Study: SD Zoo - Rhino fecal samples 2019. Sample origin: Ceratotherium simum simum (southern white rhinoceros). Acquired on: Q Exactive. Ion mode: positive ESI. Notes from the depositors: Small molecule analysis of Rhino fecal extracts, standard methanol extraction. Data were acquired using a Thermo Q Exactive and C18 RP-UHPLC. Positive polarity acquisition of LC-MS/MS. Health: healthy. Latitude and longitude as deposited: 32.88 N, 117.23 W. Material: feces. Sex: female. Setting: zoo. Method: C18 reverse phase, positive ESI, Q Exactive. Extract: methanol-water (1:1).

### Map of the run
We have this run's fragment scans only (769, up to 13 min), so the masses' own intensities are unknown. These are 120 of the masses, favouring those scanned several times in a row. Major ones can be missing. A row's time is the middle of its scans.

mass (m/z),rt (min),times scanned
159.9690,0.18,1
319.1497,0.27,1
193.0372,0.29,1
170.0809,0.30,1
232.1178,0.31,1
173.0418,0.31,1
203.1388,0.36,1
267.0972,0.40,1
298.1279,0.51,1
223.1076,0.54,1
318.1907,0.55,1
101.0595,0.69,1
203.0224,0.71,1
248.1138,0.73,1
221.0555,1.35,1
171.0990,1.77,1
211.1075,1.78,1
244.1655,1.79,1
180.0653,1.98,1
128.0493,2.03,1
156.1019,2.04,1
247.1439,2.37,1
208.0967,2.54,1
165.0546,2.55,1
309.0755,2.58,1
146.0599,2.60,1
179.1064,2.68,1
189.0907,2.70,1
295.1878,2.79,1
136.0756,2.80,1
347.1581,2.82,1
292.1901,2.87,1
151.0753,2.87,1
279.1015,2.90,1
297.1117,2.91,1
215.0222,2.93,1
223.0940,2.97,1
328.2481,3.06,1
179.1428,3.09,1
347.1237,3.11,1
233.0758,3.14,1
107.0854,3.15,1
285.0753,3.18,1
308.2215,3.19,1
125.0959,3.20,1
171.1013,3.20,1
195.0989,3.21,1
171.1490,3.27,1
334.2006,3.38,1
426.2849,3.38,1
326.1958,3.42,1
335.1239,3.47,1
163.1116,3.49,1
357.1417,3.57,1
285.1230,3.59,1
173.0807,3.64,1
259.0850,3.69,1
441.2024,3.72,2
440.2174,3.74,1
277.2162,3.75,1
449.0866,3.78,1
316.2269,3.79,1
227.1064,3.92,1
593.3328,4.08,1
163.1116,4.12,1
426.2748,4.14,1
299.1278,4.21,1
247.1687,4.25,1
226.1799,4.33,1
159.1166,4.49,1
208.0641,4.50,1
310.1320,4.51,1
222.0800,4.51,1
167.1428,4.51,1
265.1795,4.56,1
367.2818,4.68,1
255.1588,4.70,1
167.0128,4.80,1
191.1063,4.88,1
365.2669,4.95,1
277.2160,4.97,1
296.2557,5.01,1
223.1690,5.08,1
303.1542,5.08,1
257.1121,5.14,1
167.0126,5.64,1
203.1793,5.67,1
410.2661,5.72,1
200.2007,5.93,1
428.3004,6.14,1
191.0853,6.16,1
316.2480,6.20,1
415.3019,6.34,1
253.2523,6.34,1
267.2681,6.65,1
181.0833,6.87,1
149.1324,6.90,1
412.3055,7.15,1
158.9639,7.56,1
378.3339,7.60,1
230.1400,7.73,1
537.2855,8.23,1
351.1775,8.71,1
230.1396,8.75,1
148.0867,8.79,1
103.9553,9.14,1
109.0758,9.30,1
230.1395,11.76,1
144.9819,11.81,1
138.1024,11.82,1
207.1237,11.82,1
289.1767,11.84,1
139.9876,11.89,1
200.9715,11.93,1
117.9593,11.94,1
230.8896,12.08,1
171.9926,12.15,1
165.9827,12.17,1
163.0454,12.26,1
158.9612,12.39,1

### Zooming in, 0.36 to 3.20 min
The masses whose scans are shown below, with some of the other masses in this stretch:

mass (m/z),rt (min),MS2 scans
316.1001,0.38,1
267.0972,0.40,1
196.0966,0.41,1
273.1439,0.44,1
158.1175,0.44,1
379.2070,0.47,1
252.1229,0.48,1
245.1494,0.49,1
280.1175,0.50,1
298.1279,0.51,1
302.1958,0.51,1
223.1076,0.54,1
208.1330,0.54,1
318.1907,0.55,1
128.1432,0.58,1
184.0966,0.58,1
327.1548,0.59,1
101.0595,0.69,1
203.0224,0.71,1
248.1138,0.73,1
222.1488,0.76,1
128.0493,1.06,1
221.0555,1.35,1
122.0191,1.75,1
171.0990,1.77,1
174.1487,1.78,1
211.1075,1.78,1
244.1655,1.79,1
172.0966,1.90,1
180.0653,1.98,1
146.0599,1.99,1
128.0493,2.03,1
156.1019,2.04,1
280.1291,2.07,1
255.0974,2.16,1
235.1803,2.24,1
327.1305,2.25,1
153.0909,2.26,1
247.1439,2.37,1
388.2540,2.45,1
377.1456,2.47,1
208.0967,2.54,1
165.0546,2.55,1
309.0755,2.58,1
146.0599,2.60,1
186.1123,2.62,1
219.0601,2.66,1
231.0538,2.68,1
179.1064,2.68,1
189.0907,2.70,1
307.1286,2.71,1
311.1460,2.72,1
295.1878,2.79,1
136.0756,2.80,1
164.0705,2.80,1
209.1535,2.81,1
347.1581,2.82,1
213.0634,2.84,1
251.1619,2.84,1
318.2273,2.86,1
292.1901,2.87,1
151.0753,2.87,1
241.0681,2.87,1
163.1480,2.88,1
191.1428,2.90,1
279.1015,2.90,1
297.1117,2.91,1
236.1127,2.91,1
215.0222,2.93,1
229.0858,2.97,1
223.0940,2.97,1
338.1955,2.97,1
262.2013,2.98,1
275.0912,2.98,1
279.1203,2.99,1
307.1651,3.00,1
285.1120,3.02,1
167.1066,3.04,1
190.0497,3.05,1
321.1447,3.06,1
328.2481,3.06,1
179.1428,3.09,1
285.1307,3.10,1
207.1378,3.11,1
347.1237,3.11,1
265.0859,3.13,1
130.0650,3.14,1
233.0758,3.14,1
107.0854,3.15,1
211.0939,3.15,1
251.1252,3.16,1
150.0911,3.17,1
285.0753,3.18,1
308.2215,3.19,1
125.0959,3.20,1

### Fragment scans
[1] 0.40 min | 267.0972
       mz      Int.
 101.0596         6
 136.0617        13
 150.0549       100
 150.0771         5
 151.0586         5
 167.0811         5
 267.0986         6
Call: Precursor ion composition C12H15N2O5+; no structure assigned.
Peak assignments: m/z 101.0596 C5H9O2+ loss of C7H6N2O3; m/z 150.0549 C8H8NO2+ loss of C4H7NO3; m/z 167.0811 C8H11N2O2+ loss of C4H4O3; m/z 267.0986 C12H15N2O5+ (precursor)

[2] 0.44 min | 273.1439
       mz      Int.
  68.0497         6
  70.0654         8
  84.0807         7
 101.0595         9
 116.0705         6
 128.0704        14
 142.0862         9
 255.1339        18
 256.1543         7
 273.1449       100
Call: Tentative composition C12H21N2O5+.
Peak assignments: m/z 68.0497 C4H6N+; m/z 70.0654 C4H8N+; m/z 84.0807 C5H10N+ loss of C7H11NO5; m/z 101.0595 C5H9O2+ loss of C7H12N2O3; m/z 116.0705 C5H10NO2+ loss of C7H11NO3; m/z 128.0704 C6H10NO2+ loss of C6H11NO3; m/z 142.0862 C7H12NO2+ loss of C5H9NO3; m/z 255.1339 C12H19N2O4+ loss of H2O; m/z 273.1449 C12H21N2O5+ (precursor)

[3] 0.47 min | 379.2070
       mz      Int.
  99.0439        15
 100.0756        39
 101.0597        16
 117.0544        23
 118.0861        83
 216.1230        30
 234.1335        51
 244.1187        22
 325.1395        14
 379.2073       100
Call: C16H31N2O8+; most likely C16H30N2O8 as [M+H]+. No structure assigned.
Peak assignments: m/z 99.0439 C5H7O2+; m/z 100.0756 C5H10NO+; m/z 101.0597 C5H9O2+; m/z 117.0544 C5H9O3+; m/z 118.0861 C5H12NO2+; m/z 216.1230 C10H18NO4+ loss of C6H13NO4; m/z 234.1335 C10H20NO5+ loss of C6H11NO3; m/z 244.1187 C11H18NO5+ loss of C5H13NO3; m/z 379.2073 C16H31N2O8+ (precursor)
Chance of each structure for C16H30N2O8 [M+H]+: CC(C)C(NC(=O)C(NCC(=O)C(O)C(O)C(O)CO)C(C)C)C(=O)O (in silico) 0.14; something else 0.86

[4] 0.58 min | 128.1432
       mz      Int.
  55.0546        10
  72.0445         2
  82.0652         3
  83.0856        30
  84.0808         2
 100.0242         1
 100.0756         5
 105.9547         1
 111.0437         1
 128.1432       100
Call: Composition C8H18N+; not identified further. Class: Organonitrogen compounds.
Peak assignments: m/z 55.0546 C4H7+ loss of C4H11N; m/z 83.0856 C6H11+ loss of C2H7N; m/z 84.0808 C5H10N+ loss of C3H8; m/z 128.1432 C8H18N+ (precursor)

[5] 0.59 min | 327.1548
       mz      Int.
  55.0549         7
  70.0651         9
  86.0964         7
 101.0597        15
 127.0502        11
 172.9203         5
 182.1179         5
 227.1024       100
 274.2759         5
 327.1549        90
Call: Composition C15H23N2O6+; not identified further.
Peak assignments: m/z 55.0549 C4H7+; m/z 70.0651 C4H8N+; m/z 86.0964 C5H12N+; m/z 101.0597 C5H9O2+; m/z 127.0502 C5H7N2O2+; m/z 182.1179 C10H16NO2+ loss of C5H7NO4; m/z 227.1024 C10H15N2O4+ loss of C5H8O2; m/z 327.1549 C15H23N2O6+ (precursor)

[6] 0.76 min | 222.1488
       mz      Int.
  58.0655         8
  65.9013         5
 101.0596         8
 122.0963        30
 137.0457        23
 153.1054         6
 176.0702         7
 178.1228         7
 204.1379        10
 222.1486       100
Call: Composition C13H20NO2+; not identified further.
Peak assignments: m/z 58.0655 C3H8N+ loss of C10H12O2; m/z 101.0596 C5H9O2+ loss of C8H11N; m/z 122.0963 C8H12N+ loss of C5H8O2; m/z 178.1228 C11H16NO+ loss of C2H4O; m/z 204.1379 C13H18NO+ loss of H2O; m/z 222.1486 C13H20NO2+ (precursor)

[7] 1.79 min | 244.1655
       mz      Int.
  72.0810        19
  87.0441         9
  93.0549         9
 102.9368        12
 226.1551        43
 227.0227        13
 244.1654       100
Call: Tentative composition C11H22N3O3+.
Peak assignments: m/z 72.0810 C4H10N+ loss of C7H12N2O3; m/z 87.0441 C4H7O2+ loss of C7H15N3O; m/z 93.0549 C3H9O3+ loss of C8H13N3; m/z 226.1551 C11H20N3O2+ loss of H2O; m/z 244.1654 C11H22N3O3+ (precursor)

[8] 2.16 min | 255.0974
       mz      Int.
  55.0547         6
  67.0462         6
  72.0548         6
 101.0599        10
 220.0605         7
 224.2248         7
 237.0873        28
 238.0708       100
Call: Composition C11H15N2O5+; not identified further.
Peak assignments: m/z 55.0547 C4H7+; m/z 101.0599 C5H9O2+ loss of C6H6N2O3; m/z 220.0605 C11H10NO4+ loss of H2O + NH3; m/z 237.0873 C11H13N2O4+ loss of H2O; m/z 238.0708 C11H12NO5+ loss of NH3

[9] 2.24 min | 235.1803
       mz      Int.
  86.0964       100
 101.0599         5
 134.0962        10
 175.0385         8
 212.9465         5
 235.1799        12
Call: C14H23N2O+; most likely C14H22N2O as [M+H]+. No structure assigned. Class: Benzene and substituted derivatives.
Peak assignments: m/z 86.0964 C5H12N+ loss of C9H11NO; m/z 134.0962 C9H12N+ loss of C5H11NO; m/z 235.1799 C14H23N2O+ (precursor)

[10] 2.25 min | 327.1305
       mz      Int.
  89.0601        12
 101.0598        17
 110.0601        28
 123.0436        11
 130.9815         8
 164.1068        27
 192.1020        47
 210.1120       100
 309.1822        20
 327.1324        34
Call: By mass alone: 164.1068 C10H14NO+, 123.0436 C7H7O2+, 110.0601 C6H8NO+, 101.0598 C5H9O2+, 89.0601 C4H9O2+.

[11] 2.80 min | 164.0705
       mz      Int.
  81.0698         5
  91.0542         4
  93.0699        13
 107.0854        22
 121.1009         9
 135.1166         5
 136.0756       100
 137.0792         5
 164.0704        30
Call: Composition C9H10NO2+; not identified further.
Peak assignments: m/z 81.0698 C6H9+ loss of C3HNO2; m/z 91.0542 C7H7+ loss of C2H3NO2; m/z 93.0699 C7H9+ loss of C2HNO2; m/z 136.0756 C8H10NO+ loss of CO; m/z 164.0704 C9H10NO2+ (precursor)
Chance of each structure for C9H11NO3 [M+H-H2O]+: Tyrosine, NC(Cc1ccc(O)cc1)C(=O)O 0.15; 2-(2-imino-6-oxocyclohexylidene)propanoic acid, CC(C(=O)O)=C1C(=N)CCCC1=O 0.05; CC(=O)c1c(CO)cnc(C)c1O 0.04; 3-Hydroxyphenylalanine, NC(Cc1cccc(O)c1)C(=O)O 0.03; something else 0.73

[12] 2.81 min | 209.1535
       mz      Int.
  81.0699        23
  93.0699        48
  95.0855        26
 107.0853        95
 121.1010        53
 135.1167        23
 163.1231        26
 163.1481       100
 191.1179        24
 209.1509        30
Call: Composition C13H21O2+; not identified further.
Peak assignments: m/z 81.0699 C6H9+ loss of C7H12O2; m/z 93.0699 C7H9+ loss of C6H12O2; m/z 95.0855 C7H11+ loss of C6H10O2; m/z 107.0853 C8H11+ loss of C5H10O2; m/z 121.1010 C9H13+ loss of C4H8O2; m/z 135.1167 C10H15+ loss of C3H6O2; m/z 163.1481 C12H19+ loss of CH2O2

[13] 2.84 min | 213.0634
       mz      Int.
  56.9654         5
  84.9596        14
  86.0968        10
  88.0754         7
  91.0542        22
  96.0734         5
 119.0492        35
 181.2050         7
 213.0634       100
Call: Composition C10H10N2NaO2+; not identified further. Another ion of the same compound would help confirm this.
Peak assignments: m/z 91.0542 C7H7+ loss of C3H3N2NaO2; m/z 119.0492 C8H7O+ loss of C2H3N2NaO; m/z 213.0634 C10H10N2NaO2+ (precursor)

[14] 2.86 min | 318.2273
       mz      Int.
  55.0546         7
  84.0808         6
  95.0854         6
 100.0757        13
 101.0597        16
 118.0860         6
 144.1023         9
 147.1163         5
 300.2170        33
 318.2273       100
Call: C16H32NO5+; most likely C16H31NO5 as [M+H]+. No structure assigned.
Peak assignments: m/z 55.0546 C4H7+; m/z 84.0808 C5H10N+; m/z 95.0854 C7H11+; m/z 100.0757 C5H10NO+; m/z 101.0597 C5H9O2+; m/z 118.0860 C5H12NO2+; m/z 144.1023 C7H14NO2+ loss of C9H18O3; m/z 147.1163 C11H15+; m/z 300.2170 C16H30NO4+ loss of H2O; m/z 318.2273 C16H32NO5+ (precursor)

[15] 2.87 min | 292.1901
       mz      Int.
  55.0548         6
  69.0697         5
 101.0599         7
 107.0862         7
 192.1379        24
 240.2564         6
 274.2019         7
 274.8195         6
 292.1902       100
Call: Composition C17H26NO3+; not identified further.
Peak assignments: m/z 55.0548 C4H7+; m/z 69.0697 C5H9+; m/z 101.0599 C5H9O2+ loss of C12H17NO; m/z 107.0862 C8H11+ loss of C9H15NO3; m/z 192.1379 C12H18NO+ loss of C5H8O2; m/z 292.1902 C17H26NO3+ (precursor)

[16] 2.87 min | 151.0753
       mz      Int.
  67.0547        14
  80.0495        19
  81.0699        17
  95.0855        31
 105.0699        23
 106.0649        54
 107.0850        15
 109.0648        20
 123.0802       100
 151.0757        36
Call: Composition C9H11O2+; not identified further.
Peak assignments: m/z 67.0547 C5H7+ loss of C4H4O2; m/z 81.0699 C6H9+ loss of C3H2O2; m/z 95.0855 C7H11+ loss of C2O2; m/z 105.0699 C8H9+ loss of CH2O2; m/z 107.0850 C8H11+ loss of CO2; m/z 109.0648 C7H9O+ loss of C2H2O; m/z 123.0802 C8H11O+ loss of CO; m/z 151.0757 C9H11O2+ (precursor)

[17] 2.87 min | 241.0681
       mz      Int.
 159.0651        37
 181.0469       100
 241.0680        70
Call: Best structure, with high confidence: triacetin, CC(=O)OCC(COC(C)=O)OC(C)=O (C9H14O6, [M+Na]+). Class: Glycerolipids.
Peak assignments: m/z 159.0651 C7H11O4+ loss of C2H3NaO2; m/z 181.0469 C7H10NaO4+ loss of C2H4O2; m/z 241.0680 C9H14NaO6+ (precursor)
Chance of each structure for C9H14O6 [M+Na]+: triacetin, CC(=O)OCC(COC(C)=O)OC(C)=O 0.91; something else 0.09

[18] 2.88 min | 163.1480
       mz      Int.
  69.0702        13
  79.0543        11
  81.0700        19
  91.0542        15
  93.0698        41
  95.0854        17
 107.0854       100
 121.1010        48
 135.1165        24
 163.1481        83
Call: Composition C12H19+; not identified further.
Peak assignments: m/z 69.0702 C5H9+ loss of C7H10; m/z 79.0543 C6H7+ loss of C6H12; m/z 81.0700 C6H9+ loss of C6H10; m/z 91.0542 C7H7+ loss of C5H12; m/z 93.0698 C7H9+ loss of C5H10; m/z 95.0854 C7H11+ loss of C5H8; m/z 107.0854 C8H11+ loss of C4H8; m/z 121.1010 C9H13+ loss of C3H6; m/z 135.1165 C10H15+ loss of C2H4; m/z 163.1481 C12H19+ (precursor)

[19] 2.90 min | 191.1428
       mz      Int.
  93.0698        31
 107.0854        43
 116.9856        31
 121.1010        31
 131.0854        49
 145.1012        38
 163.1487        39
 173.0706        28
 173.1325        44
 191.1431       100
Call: Composition C13H19O+; not identified further.
Peak assignments: m/z 93.0698 C7H9+ loss of C6H10O; m/z 107.0854 C8H11+ loss of C5H8O; m/z 121.1010 C9H13+ loss of C4H6O; m/z 131.0854 C10H11+ loss of C3H8O; m/z 145.1012 C11H13+ loss of C2H6O; m/z 163.1487 C12H19+ loss of CO; m/z 173.1325 C13H17+ loss of H2O; m/z 191.1431 C13H19O+ (precursor)

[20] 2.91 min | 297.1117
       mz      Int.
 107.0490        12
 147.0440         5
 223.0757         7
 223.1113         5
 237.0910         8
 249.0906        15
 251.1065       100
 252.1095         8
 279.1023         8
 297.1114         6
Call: Composition C18H17O4+; not identified further.
Peak assignments: m/z 107.0490 C7H7O+ loss of C11H10O3; m/z 147.0440 C9H7O2+ loss of C9H10O2; m/z 223.0757 C15H11O2+ loss of C3H6O2; m/z 223.1113 C16H15O+ loss of C2H2O3; m/z 237.0910 C16H13O2+ loss of C2H4O2; m/z 249.0906 C17H13O2+ loss of CH4O2; m/z 251.1065 C17H15O2+ loss of CH2O2; m/z 279.1023 C18H15O3+ loss of H2O; m/z 297.1114 C18H17O4+ (precursor)

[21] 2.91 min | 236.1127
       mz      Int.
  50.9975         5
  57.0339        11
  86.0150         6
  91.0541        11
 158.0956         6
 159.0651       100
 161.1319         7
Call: Comes out with scan 17, and together they fit one molecule, C9H14O6, as [M+Na]+ there and [M+NH4]+ here. Tentatively triacetin, CC(=O)OCC(COC(C)=O)OC(C)=O (C9H14O6, [M+NH4]+).
Peak assignments: m/z 57.0339 C3H5O+ loss of C6H13NO5; m/z 91.0541 C7H7+; m/z 159.0651 C7H11O4+ loss of C2H7NO2
Chance of each structure for C9H14O6 [M+NH4]+: triacetin, CC(=O)OCC(COC(C)=O)OC(C)=O 0.56; something else 0.44

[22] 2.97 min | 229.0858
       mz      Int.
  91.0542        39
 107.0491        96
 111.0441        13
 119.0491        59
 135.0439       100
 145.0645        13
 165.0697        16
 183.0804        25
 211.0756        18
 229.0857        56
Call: Composition C14H13O3+; not identified further. Class: Stilbenes.
Peak assignments: m/z 91.0542 C7H7+ loss of C7H6O3; m/z 107.0491 C7H7O+ loss of C7H6O2; m/z 111.0441 C6H7O2+ loss of C8H6O; m/z 119.0491 C8H7O+ loss of C6H6O2; m/z 135.0439 C8H7O2+ loss of C6H6O; m/z 145.0645 C10H9O+ loss of C4H4O2; m/z 165.0697 C13H9+ loss of CH2O2 + H2O; m/z 183.0804 C13H11O+ loss of CH2O2; m/z 211.0756 C14H11O2+ loss of H2O; m/z 229.0857 C14H13O3+ (precursor)

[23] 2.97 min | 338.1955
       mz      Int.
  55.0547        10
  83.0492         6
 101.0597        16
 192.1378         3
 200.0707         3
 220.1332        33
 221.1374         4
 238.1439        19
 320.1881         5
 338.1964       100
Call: Composition C18H28NO5+; not identified further.
Peak assignments: m/z 55.0547 C4H7+; m/z 83.0492 C5H7O+; m/z 101.0597 C5H9O2+; m/z 192.1378 C12H18NO+ loss of C6H10O4; m/z 220.1332 C13H18NO2+ loss of C5H10O3; m/z 238.1439 C13H20NO3+ loss of C5H8O2; m/z 338.1964 C18H28NO5+ (precursor)
Chance of each structure for C18H27NO5 [M+H]+: Neosarranicine, CC=C(C)C(=O)OC1CCN2CCC(COC(=O)C(=CC)CO)C12 0.11; 3,6-tigloyloxy-7-hydroxytropane, CC=C(C)C(=O)OC1CC2C(O)C(OC(=O)C(C)=CC)C(C1)N2C 0.06; something else 0.83

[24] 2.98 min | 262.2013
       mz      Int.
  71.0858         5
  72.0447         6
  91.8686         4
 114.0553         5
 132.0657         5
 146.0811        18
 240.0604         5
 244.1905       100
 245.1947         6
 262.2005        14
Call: C13H28NO4+; most likely C13H27NO4 as [M+H]+. No structure assigned.
Peak assignments: m/z 71.0858 C5H11+ loss of C8H17NO4; m/z 72.0447 C3H6NO+ loss of C10H22O3; m/z 114.0553 C5H8NO2+; m/z 132.0657 C5H10NO3+ loss of C8H18O; m/z 146.0811 C6H12NO3+ loss of C7H16O; m/z 244.1905 C13H26NO3+ loss of H2O; m/z 262.2005 C13H28NO4+ (precursor)

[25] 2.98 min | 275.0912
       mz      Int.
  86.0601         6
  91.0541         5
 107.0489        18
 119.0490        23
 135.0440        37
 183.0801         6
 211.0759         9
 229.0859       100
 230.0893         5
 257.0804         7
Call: C15H15O5+; most likely C15H14O5 as [M+H]+. No structure assigned.
Peak assignments: m/z 91.0541 C7H7+ loss of C8H8O5; m/z 107.0489 C7H7O+ loss of C8H8O4; m/z 119.0490 C8H7O+ loss of C7H8O4; m/z 135.0440 C8H7O2+ loss of C7H8O3; m/z 183.0801 C13H11O+ loss of C2H4O4; m/z 211.0759 C14H11O2+ loss of CH2O2 + H2O; m/z 229.0859 C14H13O3+ loss of CH2O2; m/z 257.0804 C15H13O4+ loss of H2O

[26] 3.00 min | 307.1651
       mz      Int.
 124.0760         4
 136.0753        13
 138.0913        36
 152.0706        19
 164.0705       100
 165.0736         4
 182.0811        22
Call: Composition C16H23N2O4+; not identified further.
Peak assignments: m/z 124.0760 C7H10NO+ loss of C9H13NO3; m/z 136.0753 C8H10NO+ loss of C8H13NO3; m/z 138.0913 C8H12NO+ loss of C8H11NO3; m/z 152.0706 C8H10NO2+ loss of C8H13NO2; m/z 164.0705 C9H10NO2+ loss of C7H13NO2; m/z 182.0811 C9H12NO3+ loss of C7H11NO

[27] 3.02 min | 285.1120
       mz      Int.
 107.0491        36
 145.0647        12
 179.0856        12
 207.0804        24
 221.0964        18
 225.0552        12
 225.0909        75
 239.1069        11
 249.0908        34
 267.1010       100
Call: C17H17O4+; most likely C17H16O4 as [M+H]+. No structure assigned.
Peak assignments: m/z 107.0491 C7H7O+ loss of C10H10O3; m/z 145.0647 C10H9O+ loss of C7H8O3; m/z 179.0856 C14H11+ loss of C3H6O4; m/z 207.0804 C15H11O+ loss of C2H6O3; m/z 221.0964 C16H13O+ loss of CH2O2 + H2O; m/z 225.0552 C14H9O3+ loss of C3H8O; m/z 225.0909 C15H13O2+ loss of C2H4O2; m/z 239.1069 C16H15O2+ loss of CH2O2; m/z 249.0908 C17H13O2+ loss of 2 H2O; m/z 267.1010 C17H15O3+ loss of H2O

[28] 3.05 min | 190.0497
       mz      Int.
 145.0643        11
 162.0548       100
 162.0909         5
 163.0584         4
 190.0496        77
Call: Tentatively Kynurenic acid, O=C(O)c1cc(=O)c2ccccc2[nH]1 (C10H7NO3, [M+H]+). Class: Quinolines and derivatives.
Peak assignments: m/z 162.0548 C9H8NO2+ loss of CO; m/z 190.0496 C10H8NO3+ (precursor)
Chance of each structure for C10H7NO3 [M+H]+: Kynurenic acid, O=C(O)c1cc(=O)c2ccccc2[nH]1 0.53; 8-hydroxy-2-quinolinecarboxylic acid, O=C(O)c1ccc2cccc(O)c2n1 0.07; something else 0.40

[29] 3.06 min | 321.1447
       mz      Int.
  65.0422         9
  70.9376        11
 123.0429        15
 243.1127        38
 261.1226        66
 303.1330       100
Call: C16H21N2O5+; most likely C16H20N2O5 as [M+H]+. No structure assigned.
Peak assignments: m/z 243.1127 C14H15N2O2+ loss of C2H6O3; m/z 261.1226 C14H17N2O3+ loss of C2H4O2; m/z 303.1330 C16H19N2O4+ loss of H2O

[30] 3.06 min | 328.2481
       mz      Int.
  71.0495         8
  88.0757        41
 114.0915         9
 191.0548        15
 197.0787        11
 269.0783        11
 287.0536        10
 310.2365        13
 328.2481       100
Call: Tentative composition C18H34NO4+.

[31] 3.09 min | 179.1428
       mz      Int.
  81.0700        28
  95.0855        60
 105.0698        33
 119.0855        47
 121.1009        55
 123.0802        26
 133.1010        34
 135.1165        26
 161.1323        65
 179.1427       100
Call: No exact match. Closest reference: Citronellic acid, CC(C)=CCCC(C)CC(=O)O ([M+H-H2O]+ 153.1274), shifted by +26.0157 (+C2H2). 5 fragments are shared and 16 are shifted. Ion formula C12H19O+. Probably C2H2 more (two carbons and a double bond); the site is not known. The link is tentative.
Peak assignments: m/z 81.0700 C6H9+ loss of C6H10O; m/z 95.0855 C7H11+ loss of C5H8O; m/z 105.0698 C8H9+ loss of C4H10O; m/z 119.0855 C9H11+ loss of C3H8O; m/z 121.1009 C9H13+ loss of C3H6O; m/z 123.0802 C8H11O+ loss of C4H8; m/z 133.1010 C10H13+ loss of C2H6O; m/z 135.1165 C10H15+ loss of C2H4O; m/z 161.1323 C12H17+ loss of H2O; m/z 179.1427 C12H19O+ (precursor)

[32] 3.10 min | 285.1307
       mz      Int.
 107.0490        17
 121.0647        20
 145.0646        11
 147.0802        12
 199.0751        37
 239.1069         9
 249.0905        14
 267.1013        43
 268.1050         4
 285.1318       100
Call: Likely calcium adduct ion: CaC12H25N2OS+.

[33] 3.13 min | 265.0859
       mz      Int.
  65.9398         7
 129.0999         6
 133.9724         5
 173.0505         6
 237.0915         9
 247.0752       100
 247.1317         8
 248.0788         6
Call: C17H13O3+; most likely C17H12O3 as [M+H]+. No structure assigned. A better scan would help confirm this.
Peak assignments: m/z 237.0915 C16H13O2+ loss of CO; m/z 247.0752 C17H11O2+ loss of H2O

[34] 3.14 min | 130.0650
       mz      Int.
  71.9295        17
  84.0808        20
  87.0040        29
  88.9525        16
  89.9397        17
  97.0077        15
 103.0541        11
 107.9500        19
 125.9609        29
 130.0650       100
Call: Tentative composition C9H8N+. Much of the strong signal is not assigned to this ion.

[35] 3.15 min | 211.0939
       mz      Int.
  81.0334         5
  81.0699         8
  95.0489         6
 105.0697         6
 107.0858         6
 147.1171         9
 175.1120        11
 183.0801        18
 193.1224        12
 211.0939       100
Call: C9H16NaO4+; most likely C9H16O4 as [M+Na]+. No structure assigned.

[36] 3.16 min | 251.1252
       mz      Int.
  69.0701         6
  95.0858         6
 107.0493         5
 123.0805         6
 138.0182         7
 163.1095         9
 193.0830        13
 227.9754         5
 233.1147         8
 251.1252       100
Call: Tentative composition C12H20NaO4+.
Peak assignments: m/z 69.0701 C5H9+ loss of C7H11NaO4; m/z 95.0858 C7H11+ loss of C5H9NaO4; m/z 107.0493 C7H7O+; m/z 123.0805 C8H11O+ loss of C4H9NaO3; m/z 163.1095 C9H16NaO+ loss of C3H4O3; m/z 193.0830 C9H14NaO3+ loss of C3H6O; m/z 233.1147 C12H18NaO3+ loss of H2O; m/z 251.1252 C12H20NaO4+ (precursor)

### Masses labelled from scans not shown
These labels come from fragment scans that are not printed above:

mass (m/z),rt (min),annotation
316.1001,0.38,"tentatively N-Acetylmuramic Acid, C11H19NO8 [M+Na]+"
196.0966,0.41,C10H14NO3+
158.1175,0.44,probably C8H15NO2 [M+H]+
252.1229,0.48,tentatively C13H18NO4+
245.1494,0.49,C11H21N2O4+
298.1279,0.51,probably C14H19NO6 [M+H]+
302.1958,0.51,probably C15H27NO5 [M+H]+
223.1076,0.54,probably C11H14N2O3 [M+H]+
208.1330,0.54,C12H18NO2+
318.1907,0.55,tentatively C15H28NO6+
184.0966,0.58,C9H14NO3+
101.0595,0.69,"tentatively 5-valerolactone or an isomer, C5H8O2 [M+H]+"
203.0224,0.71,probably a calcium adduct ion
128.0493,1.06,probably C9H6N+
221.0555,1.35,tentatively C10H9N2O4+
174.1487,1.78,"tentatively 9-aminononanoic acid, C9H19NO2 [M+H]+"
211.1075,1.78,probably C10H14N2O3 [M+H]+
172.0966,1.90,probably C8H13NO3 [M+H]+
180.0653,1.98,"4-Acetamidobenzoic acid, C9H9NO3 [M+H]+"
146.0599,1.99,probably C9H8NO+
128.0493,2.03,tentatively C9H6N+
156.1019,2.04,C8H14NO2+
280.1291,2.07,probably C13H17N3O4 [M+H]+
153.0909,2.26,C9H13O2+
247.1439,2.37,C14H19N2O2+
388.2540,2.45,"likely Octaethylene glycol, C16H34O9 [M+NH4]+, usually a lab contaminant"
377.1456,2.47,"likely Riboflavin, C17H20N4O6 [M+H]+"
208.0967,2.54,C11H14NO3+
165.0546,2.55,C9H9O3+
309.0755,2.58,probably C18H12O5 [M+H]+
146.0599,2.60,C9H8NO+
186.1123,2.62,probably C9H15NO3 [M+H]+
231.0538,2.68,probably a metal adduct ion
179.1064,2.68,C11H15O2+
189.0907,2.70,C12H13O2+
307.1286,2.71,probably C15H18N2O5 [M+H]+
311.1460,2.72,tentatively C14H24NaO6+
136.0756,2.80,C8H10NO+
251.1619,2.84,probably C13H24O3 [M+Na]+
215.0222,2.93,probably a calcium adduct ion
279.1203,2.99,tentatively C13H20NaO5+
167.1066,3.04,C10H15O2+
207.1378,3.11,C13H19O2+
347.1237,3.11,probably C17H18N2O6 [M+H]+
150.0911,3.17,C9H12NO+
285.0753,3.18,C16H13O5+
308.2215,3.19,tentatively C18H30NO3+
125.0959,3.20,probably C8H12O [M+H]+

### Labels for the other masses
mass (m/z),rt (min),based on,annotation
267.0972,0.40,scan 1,C12H15N2O5+
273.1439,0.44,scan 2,tentatively C12H21N2O5+
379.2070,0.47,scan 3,probably C16H30N2O8 [M+H]+
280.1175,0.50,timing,probably [M+H-H2O]+ of the molecule that gives 298.1279 (C14H19NO6)
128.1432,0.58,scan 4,C8H18N+
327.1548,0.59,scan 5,C15H23N2O6+
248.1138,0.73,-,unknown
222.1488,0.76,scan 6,C13H20NO2+
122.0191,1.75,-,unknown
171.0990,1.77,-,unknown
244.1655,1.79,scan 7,tentatively C11H22N3O3+
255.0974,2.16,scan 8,C11H15N2O5+
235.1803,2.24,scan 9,probably C14H22N2O [M+H]+
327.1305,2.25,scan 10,unknown
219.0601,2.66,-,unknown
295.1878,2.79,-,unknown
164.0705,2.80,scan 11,C9H10NO2+
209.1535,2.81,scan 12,C13H21O2+
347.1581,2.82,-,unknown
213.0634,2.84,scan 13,probably C10H10N2NaO2+
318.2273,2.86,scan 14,probably C16H31NO5 [M+H]+
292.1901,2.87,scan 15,C17H26NO3+
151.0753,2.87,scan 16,C9H11O2+
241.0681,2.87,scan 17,"triacetin, C9H14O6 [M+Na]+"
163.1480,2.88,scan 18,C12H19+
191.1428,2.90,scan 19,C13H19O+
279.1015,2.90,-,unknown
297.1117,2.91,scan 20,C18H17O4+
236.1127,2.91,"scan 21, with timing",probably [M+NH4]+ of the molecule that gives 241.0681 (triacetin)
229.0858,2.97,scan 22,C14H13O3+
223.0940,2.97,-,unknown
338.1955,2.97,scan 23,C18H28NO5+
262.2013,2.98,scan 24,probably C13H27NO4 [M+H]+
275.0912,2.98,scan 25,probably C15H14O5 [M+H]+
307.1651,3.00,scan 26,C16H23N2O4+
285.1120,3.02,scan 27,probably C17H16O4 [M+H]+
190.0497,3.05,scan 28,"tentatively Kynurenic acid, C10H7NO3 [M+H]+"
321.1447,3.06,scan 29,probably C16H20N2O5 [M+H]+
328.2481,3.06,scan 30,tentatively C18H34NO4+
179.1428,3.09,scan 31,C12H19O+
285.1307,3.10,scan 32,probably a calcium adduct ion
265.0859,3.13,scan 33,probably C17H12O3 [M+H]+
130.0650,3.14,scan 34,tentatively C9H8N+ (the spectrum may be mixed)
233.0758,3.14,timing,probably [M+2Na-H]+ of the molecule that gives 211.0939 (C9H16O4)
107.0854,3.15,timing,probably [M+H-H2O]+ of the molecule that gives 125.0959 (C8H12O)
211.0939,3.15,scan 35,probably C9H16O4 [M+Na]+
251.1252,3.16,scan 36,tentatively C12H20NaO4+

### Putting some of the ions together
- At 0.51 min, 2 masses probably come from one molecule, C14H19NO6: 298.1279 [M+H]+ and 280.1175 [M+H-H2O]+.
- At 2.87 min, 2 masses probably come from one molecule, triacetin (C9H14O6): 241.0681 [M+Na]+ and 236.1127 [M+NH4]+.
- At 3.15 min, 2 masses probably come from one molecule, C9H16O4: 211.0939 [M+Na]+ and 233.0758 [M+2Na-H]+.
- At 3.20 min, 2 masses probably come from one molecule, C8H12O: 125.0959 [M+H]+ and 107.0854 [M+H-H2O]+.